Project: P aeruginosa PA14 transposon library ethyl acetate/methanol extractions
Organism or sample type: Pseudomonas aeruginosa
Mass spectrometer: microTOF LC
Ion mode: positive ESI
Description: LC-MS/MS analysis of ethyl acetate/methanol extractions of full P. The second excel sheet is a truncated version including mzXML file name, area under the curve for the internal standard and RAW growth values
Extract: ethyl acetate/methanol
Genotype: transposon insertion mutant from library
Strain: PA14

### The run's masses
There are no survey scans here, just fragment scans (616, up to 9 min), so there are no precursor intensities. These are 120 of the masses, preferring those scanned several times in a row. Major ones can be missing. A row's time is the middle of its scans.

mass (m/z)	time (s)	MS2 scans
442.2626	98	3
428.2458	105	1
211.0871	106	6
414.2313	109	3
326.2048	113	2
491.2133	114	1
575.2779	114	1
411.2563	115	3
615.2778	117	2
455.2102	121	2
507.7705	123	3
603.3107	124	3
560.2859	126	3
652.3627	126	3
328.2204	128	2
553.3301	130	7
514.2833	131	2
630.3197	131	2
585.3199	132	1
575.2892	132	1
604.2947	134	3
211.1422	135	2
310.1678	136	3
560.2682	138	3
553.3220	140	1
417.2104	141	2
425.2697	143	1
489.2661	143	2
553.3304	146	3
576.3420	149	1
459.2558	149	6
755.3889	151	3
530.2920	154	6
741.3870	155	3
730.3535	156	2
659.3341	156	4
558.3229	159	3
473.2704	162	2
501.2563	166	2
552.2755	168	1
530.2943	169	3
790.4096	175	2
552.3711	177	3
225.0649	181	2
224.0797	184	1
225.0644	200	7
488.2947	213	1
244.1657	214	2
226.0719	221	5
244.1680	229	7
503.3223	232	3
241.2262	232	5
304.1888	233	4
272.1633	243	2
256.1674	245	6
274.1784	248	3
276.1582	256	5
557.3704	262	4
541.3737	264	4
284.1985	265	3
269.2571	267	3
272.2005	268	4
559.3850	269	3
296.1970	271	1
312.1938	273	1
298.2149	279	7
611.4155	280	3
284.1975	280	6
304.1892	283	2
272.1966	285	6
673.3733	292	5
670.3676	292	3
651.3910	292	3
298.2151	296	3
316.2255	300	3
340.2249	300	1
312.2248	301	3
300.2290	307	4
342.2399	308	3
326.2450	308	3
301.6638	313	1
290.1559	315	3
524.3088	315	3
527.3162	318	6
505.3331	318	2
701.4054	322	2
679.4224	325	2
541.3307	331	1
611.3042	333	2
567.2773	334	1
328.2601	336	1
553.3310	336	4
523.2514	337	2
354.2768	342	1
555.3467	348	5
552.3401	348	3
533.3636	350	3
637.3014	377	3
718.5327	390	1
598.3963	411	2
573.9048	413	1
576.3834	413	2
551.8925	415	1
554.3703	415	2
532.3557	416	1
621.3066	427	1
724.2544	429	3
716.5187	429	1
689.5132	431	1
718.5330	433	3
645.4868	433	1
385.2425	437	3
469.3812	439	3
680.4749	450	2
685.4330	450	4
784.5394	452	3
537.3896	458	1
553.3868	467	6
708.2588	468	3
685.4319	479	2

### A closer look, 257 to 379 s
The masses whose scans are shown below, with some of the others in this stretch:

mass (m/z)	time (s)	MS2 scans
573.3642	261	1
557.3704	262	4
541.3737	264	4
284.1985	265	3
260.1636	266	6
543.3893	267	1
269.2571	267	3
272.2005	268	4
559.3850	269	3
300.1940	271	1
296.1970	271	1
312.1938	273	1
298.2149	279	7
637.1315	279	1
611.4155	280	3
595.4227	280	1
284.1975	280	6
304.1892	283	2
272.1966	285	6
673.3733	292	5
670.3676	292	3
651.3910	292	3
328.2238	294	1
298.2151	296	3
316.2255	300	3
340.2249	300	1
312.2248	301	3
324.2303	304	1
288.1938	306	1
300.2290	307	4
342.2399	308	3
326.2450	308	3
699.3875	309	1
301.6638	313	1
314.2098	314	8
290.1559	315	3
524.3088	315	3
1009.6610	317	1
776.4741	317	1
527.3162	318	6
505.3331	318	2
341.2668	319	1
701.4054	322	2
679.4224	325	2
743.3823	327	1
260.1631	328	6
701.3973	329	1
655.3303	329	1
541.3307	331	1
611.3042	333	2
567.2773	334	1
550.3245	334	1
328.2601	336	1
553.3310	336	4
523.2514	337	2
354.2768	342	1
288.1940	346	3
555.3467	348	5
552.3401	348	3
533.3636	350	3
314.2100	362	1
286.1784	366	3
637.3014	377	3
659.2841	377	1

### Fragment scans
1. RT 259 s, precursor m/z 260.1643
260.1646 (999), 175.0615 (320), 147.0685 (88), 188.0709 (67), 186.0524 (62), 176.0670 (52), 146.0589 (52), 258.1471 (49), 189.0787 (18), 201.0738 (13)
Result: C16H22NO2+; most likely C16H21NO2 as [M+H]+. No structure assigned. (p = 0.78).
Candidates for C16H21NO2 [M+H]+, with the chance of each: 2-heptyl-3-hydroxy-4(1H)-Quinolone, CCCCCCCc1nc2ccccc2c(O)c1O: 39% | not listed: 61%
Assigned peaks: 146.0589 C9H8NO+ | 188.0709 C11H10NO2+ (loss of C5H12) | 260.1646 C16H22NO2+ (precursor)

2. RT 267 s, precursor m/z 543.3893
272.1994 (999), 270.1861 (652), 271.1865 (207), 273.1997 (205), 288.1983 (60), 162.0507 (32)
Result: Ion formula probably C36H51N2O2+. (p = 0.82).
Assigned peaks: 270.1861 C18H24NO+ | 272.1994 C18H26NO+ | 288.1983 C18H26NO2+

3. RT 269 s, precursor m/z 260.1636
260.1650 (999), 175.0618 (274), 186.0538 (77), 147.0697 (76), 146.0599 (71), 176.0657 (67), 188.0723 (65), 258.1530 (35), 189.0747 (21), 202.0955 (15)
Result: C16H22NO2+; most likely C16H21NO2 as [M+H]+. No structure assigned. (p = 0.77).
Candidates for C16H21NO2 [M+H]+, with the chance of each: 2-heptyl-3-hydroxy-4(1H)-Quinolone, CCCCCCCc1nc2ccccc2c(O)c1O: 38% | not listed: 62%
Assigned peaks: 146.0599 C9H8NO+ | 188.0723 C11H10NO2+ (loss of C5H12) | 260.1650 C16H22NO2+ (precursor)

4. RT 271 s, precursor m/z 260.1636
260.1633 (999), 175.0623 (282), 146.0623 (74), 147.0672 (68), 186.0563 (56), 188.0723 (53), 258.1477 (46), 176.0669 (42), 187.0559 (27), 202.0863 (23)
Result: C16H22NO2+; most likely C16H21NO2 as [M+H]+. No structure assigned. (p = 0.77).
Candidates for C16H21NO2 [M+H]+, with the chance of each: 2-heptyl-3-hydroxy-4(1H)-Quinolone, CCCCCCCc1nc2ccccc2c(O)c1O: 38% | not listed: 62%
Assigned peaks: 188.0723 C11H10NO2+ (loss of C5H12) | 202.0863 C12H12NO2+ (loss of C4H10) | 260.1633 C16H22NO2+ (precursor)

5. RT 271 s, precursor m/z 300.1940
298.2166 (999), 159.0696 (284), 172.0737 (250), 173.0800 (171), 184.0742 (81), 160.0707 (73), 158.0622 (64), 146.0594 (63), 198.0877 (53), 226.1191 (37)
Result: Ion formula probably C19H26NO2+. A better scan would help confirm this. Some main peaks are unassigned, so the spectrum may be mixed.

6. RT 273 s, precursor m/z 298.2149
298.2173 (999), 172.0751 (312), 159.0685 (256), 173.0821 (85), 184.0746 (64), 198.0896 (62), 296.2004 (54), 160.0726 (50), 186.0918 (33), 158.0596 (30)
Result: Tentatively CCCCCCCCC=CCc1cc(=O)c2ccccc2[nH]1 or a related isomer (C20H27NO, [M+H]+). (p = 0.51). Class: Quinolines and derivatives.
Assigned peaks: 158.0596 C10H8NO+ | 172.0751 C11H10NO+ | 186.0918 C12H12NO+ | 198.0896 C13H12NO+ | 298.2173 C20H28NO+ (precursor)

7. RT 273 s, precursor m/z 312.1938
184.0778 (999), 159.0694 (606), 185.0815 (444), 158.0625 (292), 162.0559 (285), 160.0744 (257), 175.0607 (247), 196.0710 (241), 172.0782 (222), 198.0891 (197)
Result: Ion formula probably C20H26NO2+. (p = 0.72).
Candidates for C20H25NO2 [M+H]+, with the chance of each: CCCCCC=CCC=CCc1cc(O)c2ccccc2[n+]1[O-] (in silico): 11% | not listed: 89%
Assigned peaks: 162.0559 C9H8NO2+ | 184.0778 C12H10NO+ | 198.0891 C13H12NO+

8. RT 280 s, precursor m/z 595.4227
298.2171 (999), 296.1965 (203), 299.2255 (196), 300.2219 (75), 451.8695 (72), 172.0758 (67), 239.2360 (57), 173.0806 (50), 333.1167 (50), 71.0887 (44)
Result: Elutes with scan 6, and together they fit one molecule, C20H27NO, as [M+H]+ there and [2M+H]+ here. So this ion is probably C40H55N2O2+.
Assigned peaks: 172.0758 C11H10NO+ | 239.2360 C16H31O+ | 298.2171 C20H28NO+

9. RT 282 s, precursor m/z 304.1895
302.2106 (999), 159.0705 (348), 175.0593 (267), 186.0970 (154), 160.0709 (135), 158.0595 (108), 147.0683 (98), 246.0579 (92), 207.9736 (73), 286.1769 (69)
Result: Ion formula probably C18H26NO3+. A better scan would help confirm this. Some main peaks are unassigned, so the spectrum may be mixed.

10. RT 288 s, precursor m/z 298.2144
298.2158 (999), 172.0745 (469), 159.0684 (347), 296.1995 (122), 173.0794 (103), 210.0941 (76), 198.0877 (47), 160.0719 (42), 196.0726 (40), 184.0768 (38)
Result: Tentatively CCCCCCCCC=CCc1cc(=O)c2ccccc2[nH]1 or a related isomer (C20H27NO, [M+H]+). (p = 0.50). Class: Quinolines and derivatives.
Assigned peaks: 172.0745 C11H10NO+ | 184.0768 C12H10NO+ | 298.2158 C20H28NO+ (precursor)

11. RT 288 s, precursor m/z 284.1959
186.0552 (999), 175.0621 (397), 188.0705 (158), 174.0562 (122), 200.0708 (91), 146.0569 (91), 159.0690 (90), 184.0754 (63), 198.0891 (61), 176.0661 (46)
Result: Probably not a sample metabolite as such: calcium adduct ion, CaC13H30N3O+. (p = 0.91)

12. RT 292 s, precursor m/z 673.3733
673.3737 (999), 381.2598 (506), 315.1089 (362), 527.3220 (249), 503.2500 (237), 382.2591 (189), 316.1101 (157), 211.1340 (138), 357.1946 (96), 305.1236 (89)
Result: Tentatively Rha-Rha-C10-C10, CCCCCCCC(CC(=O)O)OC(=O)CC(CCCCCCC)OC1OC(C)C(O)C(O)C1OC1OC(C)C(O)C(O)C1O or a related isomer (C32H58O13, [M+Na]+). (p = 0.62). Class: Fatty Acyls.
Assigned peaks: 211.1340 C12H19O3+ | 315.1089 C14H19O8+ | 357.1946 C18H29O7+ | 673.3737 C32H58NaO13+ (precursor)

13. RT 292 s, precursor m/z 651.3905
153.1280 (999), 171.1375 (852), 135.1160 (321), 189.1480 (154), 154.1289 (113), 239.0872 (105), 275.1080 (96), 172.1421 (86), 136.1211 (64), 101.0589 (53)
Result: Elutes with scan 12, and together they fit one molecule, C32H58O13, as [M+Na]+ there and [M+H]+ here. Tentatively Rha-Rha-C10-C10, CCCCCCCC(CC(=O)O)OC(=O)CC(CCCCCCC)OC1OC(C)C(O)C(O)C1OC1OC(C)C(O)C(O)C1O or a related isomer (C32H58O13, [M+H]+). (p = 0.61). Class: Fatty Acyls.
Assigned peaks: 101.0589 C5H9O2+ | 135.1160 C10H15+ | 153.1280 C10H17O+ | 171.1375 C10H19O2+ | 189.1480 C10H21O3+ | 239.0872 C19H11+ | 275.1080 C19H15O2+

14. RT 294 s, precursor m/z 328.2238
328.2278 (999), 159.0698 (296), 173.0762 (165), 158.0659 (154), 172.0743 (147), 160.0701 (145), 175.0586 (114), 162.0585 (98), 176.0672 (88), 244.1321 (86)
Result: Ion formula probably C21H30NO2+.

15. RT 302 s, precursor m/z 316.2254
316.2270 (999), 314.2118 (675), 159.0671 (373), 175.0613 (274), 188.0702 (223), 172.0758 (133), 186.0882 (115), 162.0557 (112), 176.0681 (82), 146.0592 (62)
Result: C20H30NO2+; most likely C20H29NO2 as [M+H]+. No structure assigned. (p = 0.97). Class: Quinolines and derivatives.
Candidates for C20H29NO2 [M+H]+, with the chance of each: 1-hydroxy-2-undecylquinolin-4-one, CCCCCCCCCCCc1cc(=O)c2ccccc2n1O: 50% | 3-hydroxy-2-undecyl-1H-quinolin-4-one, CCCCCCCCCCCc1[nH]c2ccccc2c(=O)c1O: 7% | 2-decyl-1-hydroxy-3-methylquinolin-4-one, CCCCCCCCCCc1c(C)c(=O)c2ccccc2n1O: 4% | not listed: 39%
Assigned peaks: 146.0592 C9H8NO+ | 162.0557 C9H8NO2+ | 172.0758 C11H10NO+ | 188.0702 C11H10NO2+ | 316.2270 C20H30NO2+ (precursor)

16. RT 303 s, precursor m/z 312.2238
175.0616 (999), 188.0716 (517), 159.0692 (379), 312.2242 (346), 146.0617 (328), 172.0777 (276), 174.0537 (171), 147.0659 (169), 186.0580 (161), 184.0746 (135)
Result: Probably not a sample metabolite as such: calcium adduct ion, CaC16H34NO2+. (p = 0.52)

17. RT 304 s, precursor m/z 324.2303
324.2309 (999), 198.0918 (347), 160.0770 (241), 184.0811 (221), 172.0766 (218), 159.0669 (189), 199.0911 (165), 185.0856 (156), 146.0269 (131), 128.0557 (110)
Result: Ion formula probably C22H30NO+. A better scan would help confirm this. (p = 0.80).
Assigned peaks: 160.0770 C10H10NO+ | 172.0766 C11H10NO+ | 198.0918 C13H12NO+ | 324.2309 C22H30NO+ (precursor)

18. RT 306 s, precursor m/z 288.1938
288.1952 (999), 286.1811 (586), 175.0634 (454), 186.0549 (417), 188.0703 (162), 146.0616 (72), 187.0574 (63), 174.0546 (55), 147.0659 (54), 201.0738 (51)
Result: The ion is C18H26NO2+.

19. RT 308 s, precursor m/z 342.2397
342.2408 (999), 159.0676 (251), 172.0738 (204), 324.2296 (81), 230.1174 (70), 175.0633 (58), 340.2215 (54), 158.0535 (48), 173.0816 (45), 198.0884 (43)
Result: Ion formula probably C22H32NO2+. (p = 0.83).
Assigned peaks: 172.0738 C11H10NO+ | 230.1174 C14H16NO2+ | 324.2296 C22H30NO+ (loss of H2O) | 342.2408 C22H32NO2+ (precursor)

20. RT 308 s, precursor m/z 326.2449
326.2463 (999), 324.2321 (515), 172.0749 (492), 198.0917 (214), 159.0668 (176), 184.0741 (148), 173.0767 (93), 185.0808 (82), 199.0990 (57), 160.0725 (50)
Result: C22H32NO+; most likely C22H31NO as [M+H]+. No structure assigned. (p = 0.97). Class: Quinolines and derivatives.
Assigned peaks: 172.0749 C11H10NO+ | 198.0917 C13H12NO+ | 326.2463 C22H32NO+ (precursor)

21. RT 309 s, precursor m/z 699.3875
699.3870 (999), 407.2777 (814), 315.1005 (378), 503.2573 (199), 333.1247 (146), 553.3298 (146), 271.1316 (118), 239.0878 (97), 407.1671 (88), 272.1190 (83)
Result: C34H60NaO13+; most likely C34H60O13 as [M+Na]+. No structure assigned. A better scan would help confirm this. (p = 0.76).
Assigned peaks: 407.1671 C19H28NaO8+ | 553.3298 C28H50NaO9+ | 699.3870 C34H60NaO13+ (precursor)

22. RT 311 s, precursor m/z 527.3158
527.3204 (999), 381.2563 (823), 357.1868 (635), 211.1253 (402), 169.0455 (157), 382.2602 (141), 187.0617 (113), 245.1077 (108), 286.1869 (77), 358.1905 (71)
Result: The ion is C26H48NaO9+.

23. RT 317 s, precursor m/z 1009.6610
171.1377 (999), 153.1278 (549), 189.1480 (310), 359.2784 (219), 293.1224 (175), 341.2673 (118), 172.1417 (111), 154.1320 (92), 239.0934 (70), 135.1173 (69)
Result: Ion formula probably C52H97O18+. (p = 0.71).
Assigned peaks: 135.1173 C10H15+ | 153.1278 C10H17O+ | 171.1377 C10H19O2+ | 189.1480 C10H21O3+ | 239.0934 C12H15O5+ | 293.1224 C12H21O8+ | 341.2673 C20H37O4+ | 359.2784 C20H39O5+

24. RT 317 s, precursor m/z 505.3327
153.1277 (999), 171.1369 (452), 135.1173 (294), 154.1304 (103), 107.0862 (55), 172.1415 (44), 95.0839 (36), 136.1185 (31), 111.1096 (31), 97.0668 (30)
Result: [M+H]+ of C26H48O9; probably Rha-C10-C10, CCCCCCCC(CC(=O)O)OC(=O)CC(CCCCCCC)OC1OC(C)C(O)C(O)C1O or a near isomer. (p = 0.79). Class: Fatty Acyls.
Assigned peaks: 107.0862 C8H11+ | 135.1173 C10H15+ | 153.1277 C10H17O+ | 171.1369 C10H19O2+

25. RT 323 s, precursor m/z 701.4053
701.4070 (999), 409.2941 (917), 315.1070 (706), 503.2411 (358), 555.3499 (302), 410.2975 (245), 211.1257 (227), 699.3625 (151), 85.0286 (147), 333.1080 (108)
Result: Ion formula probably C34H62NaO13+. A better scan would help confirm this. (p = 0.76).
Candidates for C34H62O13 [M+Na]+, with the chance of each: CCCCCCCCCC(CC(=O)O)OC(=O)CC(CCCCCCC)OC1OC(C)C(O)C(O)C1OC1OC(C)C(O)C(O)C1O: 7% | CCCCCCCCC(CC(=O)O)OC(=O)CC(CCCCCCCC)OC1OC(C)C(O)C(O)C1OC1OC(C)C(O)C(O)C1O: 4% | CCCCCCCCCC(CC(=O)O)OC(=O)CC(CCCCCCC)OC1OC(C)C(O)C(OC2OC(C)C(O)C(O)C2O)C1O: 3% | not listed: 86%
Assigned peaks: 85.0286 C4H5O2+ | 503.2411 C22H40NaO11+ | 555.3499 C28H52NaO9+ | 701.4070 C34H62NaO13+ (precursor)

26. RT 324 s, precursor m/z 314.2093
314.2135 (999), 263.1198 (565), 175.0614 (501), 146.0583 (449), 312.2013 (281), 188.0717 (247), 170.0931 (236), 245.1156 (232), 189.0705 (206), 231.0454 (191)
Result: Ion formula probably C20H28NO2+. A better scan would help confirm this.

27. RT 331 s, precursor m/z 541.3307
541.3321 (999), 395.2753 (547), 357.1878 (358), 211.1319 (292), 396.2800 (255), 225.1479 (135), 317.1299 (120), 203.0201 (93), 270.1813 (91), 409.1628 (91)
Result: C27H50NaO9+; most likely C27H50O9 as [M+Na]+. No structure assigned. A better scan would help confirm this. (p = 0.75).
Assigned peaks: 203.0201 C7H7O7+ | 395.2753 C21H40NaO5+ | 541.3321 C27H50NaO9+ (precursor)

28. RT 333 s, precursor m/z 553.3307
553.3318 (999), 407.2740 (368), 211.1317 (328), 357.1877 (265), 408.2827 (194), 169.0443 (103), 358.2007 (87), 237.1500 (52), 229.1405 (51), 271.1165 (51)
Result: C28H50NaO9+; most likely C28H50O9 as [M+Na]+. No structure assigned. (p = 0.91). Class: Fatty Acyls. A better scan would help confirm this.
Candidates for C28H50O9 [M+Na]+, with the chance of each: CCCCCCC=CCC(CC(=O)OC(CCCCCCC)CC(=O)O)OC1OC(C)C(O)C(O)C1O: 18% | CCCCCCCC=CC(CC(=O)O)OC(=O)CC(CCCCCCC)OC1OC(C)C(O)C(O)C1O (in silico): 6% | not listed: 76%
Assigned peaks: 229.1405 C10H22NaO4+ | 237.1500 C14H21O3+ | 407.2740 C22H40NaO5+ | 553.3318 C28H50NaO9+ (precursor)

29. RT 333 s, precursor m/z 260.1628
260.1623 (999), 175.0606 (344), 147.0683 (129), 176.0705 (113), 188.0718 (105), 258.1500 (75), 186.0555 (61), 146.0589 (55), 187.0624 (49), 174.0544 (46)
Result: C16H22NO2+; most likely C16H21NO2 as [M+H]+. No structure assigned.

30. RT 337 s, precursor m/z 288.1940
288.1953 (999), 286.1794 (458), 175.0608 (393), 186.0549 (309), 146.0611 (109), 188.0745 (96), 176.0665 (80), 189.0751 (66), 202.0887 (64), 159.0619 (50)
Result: The ion is C18H26NO2+.

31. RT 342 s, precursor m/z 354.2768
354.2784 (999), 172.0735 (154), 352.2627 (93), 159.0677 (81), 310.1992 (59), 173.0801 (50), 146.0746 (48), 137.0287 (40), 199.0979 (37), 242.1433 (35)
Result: Ion formula probably C24H36NO+. A better scan would help confirm this.

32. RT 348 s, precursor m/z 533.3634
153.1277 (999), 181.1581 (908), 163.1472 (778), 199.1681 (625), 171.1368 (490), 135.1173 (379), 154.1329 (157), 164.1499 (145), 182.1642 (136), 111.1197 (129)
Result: Tentatively CCCCCCCCCC(CC(=O)OC(CCCCCCC)CC(=O)O)OC1OC(C)C(O)C(O)C1O or a related isomer (C28H52O9, [M+H]+). (p = 0.52). Class: Fatty Acyls.
Candidates for C28H52O9 [M+H]+, with the chance of each: CCCCCCCCCC(CC(=O)OC(CCCCCCC)CC(=O)O)OC1OC(C)C(O)C(O)C1O: 26% | CCCCCCCCCC(CC(=O)O)OC(=O)CC(CCCCCCC)OC1OC(C)C(O)C(O)C1O: 18% | not listed: 56%
Assigned peaks: 135.1173 C10H15+ | 153.1277 C10H17O+ | 163.1472 C12H19+ | 171.1368 C10H19O2+ | 181.1581 C12H21O+ | 199.1681 C12H23O2+

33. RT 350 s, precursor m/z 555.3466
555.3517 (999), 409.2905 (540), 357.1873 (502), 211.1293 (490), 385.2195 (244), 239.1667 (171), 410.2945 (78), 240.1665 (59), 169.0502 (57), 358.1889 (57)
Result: Elutes with scan 32, and the two masses fit one molecule, C28H52O9, as [M+H]+ there and [M+Na]+ here. Going by this scan only: Tentatively CCCCCCCCCC(CC(=O)O)OC(=O)CC(CCCCCCC)OC1OC(C)C(O)C(O)C1O or a related isomer (C28H52O9, [M+Na]+). (p = 0.51). Class: Fatty Acyls.
Candidates for C28H52O9 [M+Na]+, with the chance of each: CCCCCCCCCC(CC(=O)O)OC(=O)CC(CCCCCCC)OC1OC(C)C(O)C(O)C1O: 33% | CCCCCCCCCC(CC(=O)OC(CCCCCCC)CC(=O)O)OC1OC(C)C(O)C(O)C1O: 13% | not listed: 54%
Assigned peaks: 169.0502 C8H9O4+ | 211.1293 C10H20NaO3+ | 239.1667 C14H23O3+ | 409.2905 C22H42NaO5+ | 555.3517 C28H52NaO9+ (precursor)

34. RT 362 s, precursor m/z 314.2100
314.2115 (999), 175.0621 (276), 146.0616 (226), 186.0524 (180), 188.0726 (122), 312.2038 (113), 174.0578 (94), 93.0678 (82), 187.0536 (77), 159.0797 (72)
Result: Ion formula probably C20H28NO2+.

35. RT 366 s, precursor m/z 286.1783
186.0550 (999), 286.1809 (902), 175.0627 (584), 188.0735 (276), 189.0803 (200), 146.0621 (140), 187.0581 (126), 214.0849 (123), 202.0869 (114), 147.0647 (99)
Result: Probably not a sample metabolite as such: calcium adduct ion, CaC15H29NNa+. (p = 0.79)

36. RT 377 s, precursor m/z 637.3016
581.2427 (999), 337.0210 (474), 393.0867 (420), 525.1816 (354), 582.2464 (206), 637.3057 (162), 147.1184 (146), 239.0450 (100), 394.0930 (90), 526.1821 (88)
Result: Ion formula probably C33H51O8P2+. (p = 0.58).
Candidates for C33H50O8P2 [M+H]+, with the chance of each: CC(C)(C)c1ccc(OP2(=O)OCC3(CO2)COP(=O)(Oc2ccc(C(C)(C)C)cc2C(C)(C)C)OC3)c(C(C)(C)C)c1: 47% | not listed: 53%
Assigned peaks: 147.1184 C11H15+ | 393.0867 C15H23O8P2+ | 525.1816 C25H35O8P2+ | 581.2427 C29H43O8P2+ (loss of C4H8) | 637.3057 C33H51O8P2+ (precursor)

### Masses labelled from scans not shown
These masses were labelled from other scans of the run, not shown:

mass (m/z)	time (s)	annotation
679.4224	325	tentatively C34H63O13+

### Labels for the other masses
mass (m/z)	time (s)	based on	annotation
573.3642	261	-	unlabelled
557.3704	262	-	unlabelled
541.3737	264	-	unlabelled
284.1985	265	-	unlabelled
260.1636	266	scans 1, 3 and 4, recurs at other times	probably C16H21NO2 [M+H]+ (perhaps background, or a peak's tail)
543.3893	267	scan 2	tentatively C36H51N2O2+
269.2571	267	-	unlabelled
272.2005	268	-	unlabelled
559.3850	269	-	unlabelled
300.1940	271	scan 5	tentatively C19H26NO2+ (the spectrum may be mixed)
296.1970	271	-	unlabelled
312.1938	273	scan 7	tentatively C20H26NO2+
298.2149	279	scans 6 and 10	tentatively CCCCCCCCC=CCc1cc(=O)c2ccccc2[nH]1 or an isomer, C20H27NO [M+H]+
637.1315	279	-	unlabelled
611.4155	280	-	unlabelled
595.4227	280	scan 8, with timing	probably [2M+H]+ of the molecule that gives 298.2149 (tentatively CCCCCCCCC=CCc1cc(=O)c2ccccc2[nH]1 or an isomer)
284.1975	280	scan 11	probably a calcium adduct ion
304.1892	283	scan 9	tentatively C18H26NO3+ (the spectrum may be mixed)
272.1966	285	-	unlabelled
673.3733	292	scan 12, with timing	probably [M+Na]+ of the molecule that gives 651.3910 (tentatively Rha-Rha-C10-C10 or an isomer)
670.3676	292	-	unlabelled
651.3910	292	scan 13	tentatively Rha-Rha-C10-C10 or an isomer, C32H58O13 [M+H]+
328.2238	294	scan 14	tentatively C21H30NO2+
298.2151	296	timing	probably [M+H-H2O]+ of the molecule that gives 316.2255 (C20H29NO2)
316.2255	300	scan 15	probably C20H29NO2 [M+H]+
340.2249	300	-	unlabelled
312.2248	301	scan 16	probably a calcium adduct ion
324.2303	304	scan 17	tentatively C22H30NO+
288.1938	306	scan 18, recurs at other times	probably C18H26NO2+ (perhaps background, or a peak's tail)
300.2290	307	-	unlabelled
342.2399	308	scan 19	tentatively C22H32NO2+
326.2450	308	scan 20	probably C22H31NO [M+H]+
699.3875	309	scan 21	probably C34H60O13 [M+Na]+
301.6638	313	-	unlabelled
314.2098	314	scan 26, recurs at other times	tentatively C20H28NO2+ (perhaps background, or a peak's tail)
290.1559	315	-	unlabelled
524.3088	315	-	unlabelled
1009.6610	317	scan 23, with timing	probably [2M+H]+ of the molecule that gives 505.3331 (likely Rha-C10-C10 or an isomer)
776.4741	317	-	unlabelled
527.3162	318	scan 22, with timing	probably [M+Na]+ of the molecule that gives 505.3331 (likely Rha-C10-C10 or an isomer)
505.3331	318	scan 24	likely Rha-C10-C10 or an isomer, C26H48O9 [M+H]+
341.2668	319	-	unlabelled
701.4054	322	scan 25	tentatively C34H62NaO13+
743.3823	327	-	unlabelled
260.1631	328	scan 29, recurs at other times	probably C16H21NO2 [M+H]+ (perhaps background, or a peak's tail)
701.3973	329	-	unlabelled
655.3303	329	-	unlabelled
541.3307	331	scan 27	probably C27H50O9 [M+Na]+
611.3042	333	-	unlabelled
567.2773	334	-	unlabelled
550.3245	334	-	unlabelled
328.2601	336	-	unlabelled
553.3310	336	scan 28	probably C28H50O9 [M+Na]+
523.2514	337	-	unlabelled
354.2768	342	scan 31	tentatively C24H36NO+
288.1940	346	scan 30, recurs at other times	probably C18H26NO2+ (perhaps background, or a peak's tail)
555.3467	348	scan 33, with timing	tentatively CCCCCCCCCC(CC(=O)O)OC(=O)CC(CCCCCCC)OC1OC(C)C(O)C(O)C1O or an isomer, C28H52O9 [M+Na]+, though it may just be [M+Na]+ of the molecule that gives 533.3636 (C28H52O9)
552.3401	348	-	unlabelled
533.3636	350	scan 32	tentatively CCCCCCCCCC(CC(=O)OC(CCCCCCC)CC(=O)O)OC1OC(C)C(O)C(O)C1O or an isomer, C28H52O9 [M+H]+
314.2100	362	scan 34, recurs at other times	tentatively C20H28NO2+ (perhaps background, or a peak's tail)
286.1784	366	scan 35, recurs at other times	probably a calcium adduct ion (perhaps background, or a peak's tail)
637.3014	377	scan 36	tentatively C33H51O8P2+
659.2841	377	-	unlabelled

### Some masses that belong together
- At 279 s, 2 masses probably come from one molecule, tentatively CCCCCCCCC=CCc1cc(=O)c2ccccc2[nH]1 or an isomer (C20H27NO): 298.2149 [M+H]+ and 595.4227 [2M+H]+.
- At 292 s, 2 masses probably come from one molecule, tentatively Rha-Rha-C10-C10 or an isomer (C32H58O13): 651.3910 [M+H]+ and 673.3733 [M+Na]+.
- At 300 s, 2 masses probably come from one molecule, C20H29NO2: 316.2255 [M+H]+ and 298.2151 [M+H-H2O]+.
- At 318 s, 3 masses probably come from one molecule, likely Rha-C10-C10 or an isomer (C26H48O9): 505.3331 [M+H]+, 527.3162 [M+Na]+ and 1009.6610 [2M+H]+.